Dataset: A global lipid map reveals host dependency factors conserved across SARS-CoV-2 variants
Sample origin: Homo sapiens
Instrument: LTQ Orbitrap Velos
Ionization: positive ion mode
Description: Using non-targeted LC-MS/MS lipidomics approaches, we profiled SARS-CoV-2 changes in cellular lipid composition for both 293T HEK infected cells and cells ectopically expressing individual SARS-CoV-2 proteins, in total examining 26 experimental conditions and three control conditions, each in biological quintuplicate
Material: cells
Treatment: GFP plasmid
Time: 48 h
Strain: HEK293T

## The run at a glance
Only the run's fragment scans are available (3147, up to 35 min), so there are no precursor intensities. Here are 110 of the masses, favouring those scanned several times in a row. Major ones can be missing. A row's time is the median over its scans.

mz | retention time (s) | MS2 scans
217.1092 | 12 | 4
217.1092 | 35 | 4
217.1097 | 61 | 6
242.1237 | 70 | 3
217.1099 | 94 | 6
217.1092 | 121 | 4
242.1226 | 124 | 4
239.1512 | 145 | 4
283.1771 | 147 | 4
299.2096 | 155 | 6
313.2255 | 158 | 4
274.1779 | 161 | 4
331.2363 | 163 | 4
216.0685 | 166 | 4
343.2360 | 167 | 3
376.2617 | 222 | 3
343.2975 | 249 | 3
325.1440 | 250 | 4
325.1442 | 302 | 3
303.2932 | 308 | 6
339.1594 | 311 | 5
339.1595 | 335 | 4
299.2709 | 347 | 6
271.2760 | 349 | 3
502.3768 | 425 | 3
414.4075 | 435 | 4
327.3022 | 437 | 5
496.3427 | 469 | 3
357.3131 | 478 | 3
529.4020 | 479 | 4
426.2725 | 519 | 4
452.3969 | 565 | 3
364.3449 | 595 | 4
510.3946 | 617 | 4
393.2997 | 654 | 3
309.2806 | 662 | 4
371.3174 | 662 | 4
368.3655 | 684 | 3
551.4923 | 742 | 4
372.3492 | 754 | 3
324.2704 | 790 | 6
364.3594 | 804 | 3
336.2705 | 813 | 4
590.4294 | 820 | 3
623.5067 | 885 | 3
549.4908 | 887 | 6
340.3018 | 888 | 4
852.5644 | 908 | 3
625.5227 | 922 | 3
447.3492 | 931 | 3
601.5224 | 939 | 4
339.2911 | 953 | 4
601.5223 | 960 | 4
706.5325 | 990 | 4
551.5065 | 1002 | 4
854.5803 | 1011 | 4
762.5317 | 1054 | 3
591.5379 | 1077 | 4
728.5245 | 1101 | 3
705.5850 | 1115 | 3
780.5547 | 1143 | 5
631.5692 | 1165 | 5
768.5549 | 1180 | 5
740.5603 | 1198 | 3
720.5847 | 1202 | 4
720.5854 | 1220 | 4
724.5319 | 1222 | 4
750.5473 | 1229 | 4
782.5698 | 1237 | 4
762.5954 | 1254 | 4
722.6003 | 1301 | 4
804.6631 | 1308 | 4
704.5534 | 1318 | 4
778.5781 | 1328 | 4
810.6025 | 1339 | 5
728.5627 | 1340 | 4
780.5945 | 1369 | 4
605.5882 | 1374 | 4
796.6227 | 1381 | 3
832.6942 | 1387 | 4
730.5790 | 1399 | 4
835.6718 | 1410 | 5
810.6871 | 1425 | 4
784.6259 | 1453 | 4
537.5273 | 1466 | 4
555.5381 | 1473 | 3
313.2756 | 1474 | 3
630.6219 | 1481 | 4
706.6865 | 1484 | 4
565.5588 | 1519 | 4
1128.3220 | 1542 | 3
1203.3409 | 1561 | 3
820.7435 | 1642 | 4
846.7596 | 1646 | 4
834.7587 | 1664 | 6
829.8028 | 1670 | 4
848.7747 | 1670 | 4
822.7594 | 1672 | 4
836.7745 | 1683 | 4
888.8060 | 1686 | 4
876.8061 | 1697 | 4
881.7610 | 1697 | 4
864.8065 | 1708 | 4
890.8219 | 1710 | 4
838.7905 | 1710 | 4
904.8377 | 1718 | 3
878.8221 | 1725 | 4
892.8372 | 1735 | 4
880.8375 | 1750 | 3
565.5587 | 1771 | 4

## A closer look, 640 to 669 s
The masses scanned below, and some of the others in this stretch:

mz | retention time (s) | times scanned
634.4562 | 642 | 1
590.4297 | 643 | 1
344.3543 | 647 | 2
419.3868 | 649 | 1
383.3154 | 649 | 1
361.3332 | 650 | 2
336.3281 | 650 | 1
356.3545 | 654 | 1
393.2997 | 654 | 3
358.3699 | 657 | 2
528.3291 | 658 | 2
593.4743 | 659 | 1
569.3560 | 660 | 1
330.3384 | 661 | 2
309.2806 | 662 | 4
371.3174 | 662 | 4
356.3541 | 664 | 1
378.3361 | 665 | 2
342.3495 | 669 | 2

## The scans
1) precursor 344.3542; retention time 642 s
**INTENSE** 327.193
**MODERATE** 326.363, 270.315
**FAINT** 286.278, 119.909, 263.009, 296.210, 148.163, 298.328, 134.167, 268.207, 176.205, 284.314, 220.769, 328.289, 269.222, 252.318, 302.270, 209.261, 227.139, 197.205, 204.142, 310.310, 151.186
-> Best ion formula, uncertain: C21H46NO2+. Much of the strong signal is not assigned to this ion.

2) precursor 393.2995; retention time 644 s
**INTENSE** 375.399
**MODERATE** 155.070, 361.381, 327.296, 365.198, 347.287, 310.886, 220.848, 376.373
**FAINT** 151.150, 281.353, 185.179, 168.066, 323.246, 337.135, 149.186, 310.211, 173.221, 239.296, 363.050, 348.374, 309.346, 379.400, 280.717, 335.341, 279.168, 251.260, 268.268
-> Best ion formula, uncertain: C22H42NaO4+. This ion alone may not settle the call. Much of the strong signal is not assigned to this ion.

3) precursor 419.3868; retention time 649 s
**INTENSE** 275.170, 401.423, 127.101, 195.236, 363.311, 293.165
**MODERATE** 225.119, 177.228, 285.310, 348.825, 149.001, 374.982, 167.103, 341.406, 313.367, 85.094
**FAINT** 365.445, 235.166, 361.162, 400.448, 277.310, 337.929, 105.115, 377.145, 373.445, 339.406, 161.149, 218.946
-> Best ion formula, uncertain: C23H51N2O4+. This ion alone may not settle the call. Much of the strong signal is not assigned to this ion.

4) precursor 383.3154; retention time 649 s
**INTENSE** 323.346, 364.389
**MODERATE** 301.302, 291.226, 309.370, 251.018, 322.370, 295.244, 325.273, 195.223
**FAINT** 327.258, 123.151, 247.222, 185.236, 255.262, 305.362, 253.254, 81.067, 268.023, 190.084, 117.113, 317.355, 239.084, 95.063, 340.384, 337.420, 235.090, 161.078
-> Composition C21H44NaO4+; not identified further. This ion alone may not settle the call. Much of the strong signal is not assigned to this ion.

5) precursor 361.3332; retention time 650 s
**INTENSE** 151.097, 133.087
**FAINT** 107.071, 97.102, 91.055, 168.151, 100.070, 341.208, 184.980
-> [M+H]+ of C21H44O4; a weak lead is 2-[2-(2-pentadecoxyethoxy)ethoxy]ethanol, CCCCCCCCCCCCCCCOCCOCCOCCO or something close to it. (p = 0.52).
Peaks: 91.055 = C7H7+ | 97.102 = C7H13+ | 107.071 = C4H11O3+ | 151.097 = C6H15O4+
Possible structures for C21H44O4 [M+H]+ (probability): 2-[2-(2-pentadecoxyethoxy)ethoxy]ethanol, CCCCCCCCCCCCCCCOCCOCCOCCO 0.31 | something else 0.69

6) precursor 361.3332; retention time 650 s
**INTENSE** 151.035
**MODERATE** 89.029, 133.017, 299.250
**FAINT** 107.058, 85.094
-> Composition C21H45O4+; not identified further. This scan alone may not settle the call. Much of the strong signal is not assigned to this ion.

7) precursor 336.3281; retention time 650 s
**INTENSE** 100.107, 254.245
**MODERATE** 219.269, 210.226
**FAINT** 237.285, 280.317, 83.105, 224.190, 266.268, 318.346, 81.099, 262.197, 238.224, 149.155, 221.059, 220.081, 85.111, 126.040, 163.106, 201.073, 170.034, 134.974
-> Best ion formula, uncertain: C22H42NO+. This scan alone may not settle the call. Much of the strong signal is not assigned to this ion.

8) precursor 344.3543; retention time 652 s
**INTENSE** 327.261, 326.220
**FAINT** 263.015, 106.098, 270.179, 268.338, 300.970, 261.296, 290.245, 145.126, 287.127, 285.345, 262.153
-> Best ion formula, uncertain: C21H46NO2+. This scan alone may not settle the call. Much of the strong signal is not assigned to this ion.

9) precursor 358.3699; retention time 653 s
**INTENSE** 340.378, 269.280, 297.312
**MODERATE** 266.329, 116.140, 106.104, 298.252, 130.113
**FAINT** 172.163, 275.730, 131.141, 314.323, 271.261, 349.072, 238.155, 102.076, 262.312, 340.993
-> Best ion formula, uncertain: C22H48NO2+.

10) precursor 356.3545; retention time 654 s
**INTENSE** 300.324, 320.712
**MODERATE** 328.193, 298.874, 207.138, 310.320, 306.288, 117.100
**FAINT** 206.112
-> Best ion formula, uncertain: C22H46NO2+. Much of the strong signal is not assigned to this ion.

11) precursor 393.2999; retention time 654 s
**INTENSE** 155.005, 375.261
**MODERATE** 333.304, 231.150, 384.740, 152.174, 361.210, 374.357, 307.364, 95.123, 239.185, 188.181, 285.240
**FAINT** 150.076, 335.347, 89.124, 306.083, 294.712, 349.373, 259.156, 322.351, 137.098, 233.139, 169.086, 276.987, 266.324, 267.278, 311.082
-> Best ion formula, uncertain: C22H42NaO4+. This ion alone may not settle the call. Much of the strong signal is not assigned to this ion.

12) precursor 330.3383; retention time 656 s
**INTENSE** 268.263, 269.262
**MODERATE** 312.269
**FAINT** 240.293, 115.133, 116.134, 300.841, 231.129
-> Composition C20H44NO2+; not identified further.

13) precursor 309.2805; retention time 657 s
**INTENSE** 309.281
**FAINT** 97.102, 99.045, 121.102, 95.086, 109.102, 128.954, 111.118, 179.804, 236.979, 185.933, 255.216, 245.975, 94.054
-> Likely formula C20H36O2 ([M+H]+, ion C20H37O2+). (p = 0.75).
Peaks: 95.086 = C7H11+ | 97.102 = C7H13+ | 99.045 = C5H7O2+ | 109.102 = C8H13+ | 111.118 = C8H15+ | 121.102 = C9H13+ | 309.281 = C20H37O2+ (precursor)

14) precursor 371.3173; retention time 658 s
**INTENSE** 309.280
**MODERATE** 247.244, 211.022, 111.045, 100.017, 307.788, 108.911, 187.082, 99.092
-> Best ion formula, uncertain: C22H43O4+.

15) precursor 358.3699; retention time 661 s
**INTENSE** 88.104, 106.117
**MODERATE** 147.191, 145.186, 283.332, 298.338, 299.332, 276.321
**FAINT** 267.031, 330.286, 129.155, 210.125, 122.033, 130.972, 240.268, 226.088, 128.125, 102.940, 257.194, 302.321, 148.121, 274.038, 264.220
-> Composition C22H48NO2+; not identified further. Much of the strong signal is not assigned to this ion.

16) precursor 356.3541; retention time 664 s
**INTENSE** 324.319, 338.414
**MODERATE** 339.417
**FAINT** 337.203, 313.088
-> Composition C22H46NO2+; not identified further. Much of the strong signal is not assigned to this ion.

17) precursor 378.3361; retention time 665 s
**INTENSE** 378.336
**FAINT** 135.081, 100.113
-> Composition C22H45NNaO2+; not identified further. This ion alone may not settle the call.

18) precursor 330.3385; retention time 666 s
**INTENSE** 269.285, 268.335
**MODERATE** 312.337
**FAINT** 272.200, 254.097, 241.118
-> Best ion formula, uncertain: C20H44NO2+. This scan alone may not settle the call.

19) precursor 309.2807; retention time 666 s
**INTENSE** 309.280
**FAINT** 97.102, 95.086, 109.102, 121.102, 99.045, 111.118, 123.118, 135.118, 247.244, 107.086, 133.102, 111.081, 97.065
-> Composition C20H37O2+; not identified further. (p = 1.00).
Peaks: 95.086 = C7H11+ | 97.065 = C6H9O+ | 97.102 = C7H13+ | 99.045 = C5H7O2+ | 107.086 = C8H11+ | 109.102 = C8H13+ | 111.081 = C7H11O+ | 111.118 = C8H15+ | 121.102 = C9H13+ | 123.118 = C9H15+ | 133.102 = C10H13+ | 135.118 = C10H15+ | 247.244 = C18H31+ | 309.280 = C20H37O2+ (precursor)

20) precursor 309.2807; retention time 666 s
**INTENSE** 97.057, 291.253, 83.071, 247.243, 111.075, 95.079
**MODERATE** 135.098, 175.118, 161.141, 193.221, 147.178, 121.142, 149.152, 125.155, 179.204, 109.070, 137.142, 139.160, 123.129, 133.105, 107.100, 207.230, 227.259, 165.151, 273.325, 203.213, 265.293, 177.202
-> Best ion formula, uncertain: C20H37O2+. Much of the strong signal is not assigned to this ion.

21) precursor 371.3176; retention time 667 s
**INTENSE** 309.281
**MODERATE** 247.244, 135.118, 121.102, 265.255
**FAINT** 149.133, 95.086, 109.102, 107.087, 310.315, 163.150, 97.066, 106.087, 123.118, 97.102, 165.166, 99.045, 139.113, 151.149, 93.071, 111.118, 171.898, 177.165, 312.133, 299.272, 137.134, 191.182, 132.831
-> Likely formula C22H42O4 ([M+H]+, ion C22H43O4+). (p = 1.00). Class: Fatty Acyls.
Peaks: 95.086 = C7H11+ | 97.066 = C6H9O+ | 97.102 = C7H13+ | 99.045 = C5H7O2+ | 107.087 = C8H11+ | 109.102 = C8H13+ | 121.102 = C9H13+ | 123.118 = C9H15+ | 135.118 = C10H15+ | 149.133 = C11H17+ | 163.150 = C12H19+ | 265.255 = C18H33O+ | 309.281 = C20H37O2+
Possible structures for C22H42O4 [M+H]+ (probability): 2-(2-hydroxyethoxy)ethyl (Z)-octadec-9-enoate, CCCCCCCCC=CCCCCCCCC(=O)OCCOCCO 0.48 | something else 0.52

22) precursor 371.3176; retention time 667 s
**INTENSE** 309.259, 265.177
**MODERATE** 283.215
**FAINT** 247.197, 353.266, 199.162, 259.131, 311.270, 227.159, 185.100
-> Composition C22H43O4+; not identified further. This scan alone may not settle the call. Much of the strong signal is not assigned to this ion.

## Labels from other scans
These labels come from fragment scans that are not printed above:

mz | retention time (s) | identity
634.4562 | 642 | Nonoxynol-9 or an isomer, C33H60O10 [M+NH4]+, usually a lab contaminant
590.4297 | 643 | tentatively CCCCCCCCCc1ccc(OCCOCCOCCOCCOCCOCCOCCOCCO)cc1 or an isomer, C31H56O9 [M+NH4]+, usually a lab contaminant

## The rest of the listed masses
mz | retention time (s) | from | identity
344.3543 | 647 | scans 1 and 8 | tentatively C21H46NO2+ (the spectrum may be mixed)
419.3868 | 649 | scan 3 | tentatively C23H51N2O4+ (the spectrum may be mixed)
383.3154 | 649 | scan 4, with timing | probably [M+Na]+ of the molecule that gives 361.3332 (tentatively 2-[2-(2-pentadecoxyethoxy)ethoxy]ethanol or an isomer), usually a lab contaminant
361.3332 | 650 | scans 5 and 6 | tentatively 2-[2-(2-pentadecoxyethoxy)ethoxy]ethanol or an isomer, C21H44O4 [M+H]+, usually a lab contaminant
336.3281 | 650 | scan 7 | tentatively C22H42NO+ (the spectrum may be mixed)
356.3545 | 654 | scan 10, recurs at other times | tentatively C22H46NO2+ (the spectrum may be mixed) (perhaps background, or a peak's tail)
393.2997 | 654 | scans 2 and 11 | tentatively C22H42NaO4+ (the spectrum may be mixed)
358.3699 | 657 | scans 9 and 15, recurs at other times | tentatively C22H48NO2+ (perhaps background, or a peak's tail)
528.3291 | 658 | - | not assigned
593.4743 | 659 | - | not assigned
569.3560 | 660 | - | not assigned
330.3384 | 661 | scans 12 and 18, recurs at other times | probably C20H44NO2+ (perhaps background, or a peak's tail)
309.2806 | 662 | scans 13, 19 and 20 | probably C20H36O2 [M+H]+
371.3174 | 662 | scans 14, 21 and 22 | probably C22H42O4 [M+H]+
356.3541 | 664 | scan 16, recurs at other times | probably C22H46NO2+ (the spectrum may be mixed) (perhaps background, or a peak's tail)
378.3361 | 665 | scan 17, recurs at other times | probably C22H45NNaO2+ (perhaps background, or a peak's tail)
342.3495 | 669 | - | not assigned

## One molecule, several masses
- At 650 s, 2 masses probably come from one molecule, tentatively 2-[2-(2-pentadecoxyethoxy)ethoxy]ethanol or an isomer (C21H44O4), usually a lab contaminant: 361.3332 [M+H]+ and 383.3154 [M+Na]+.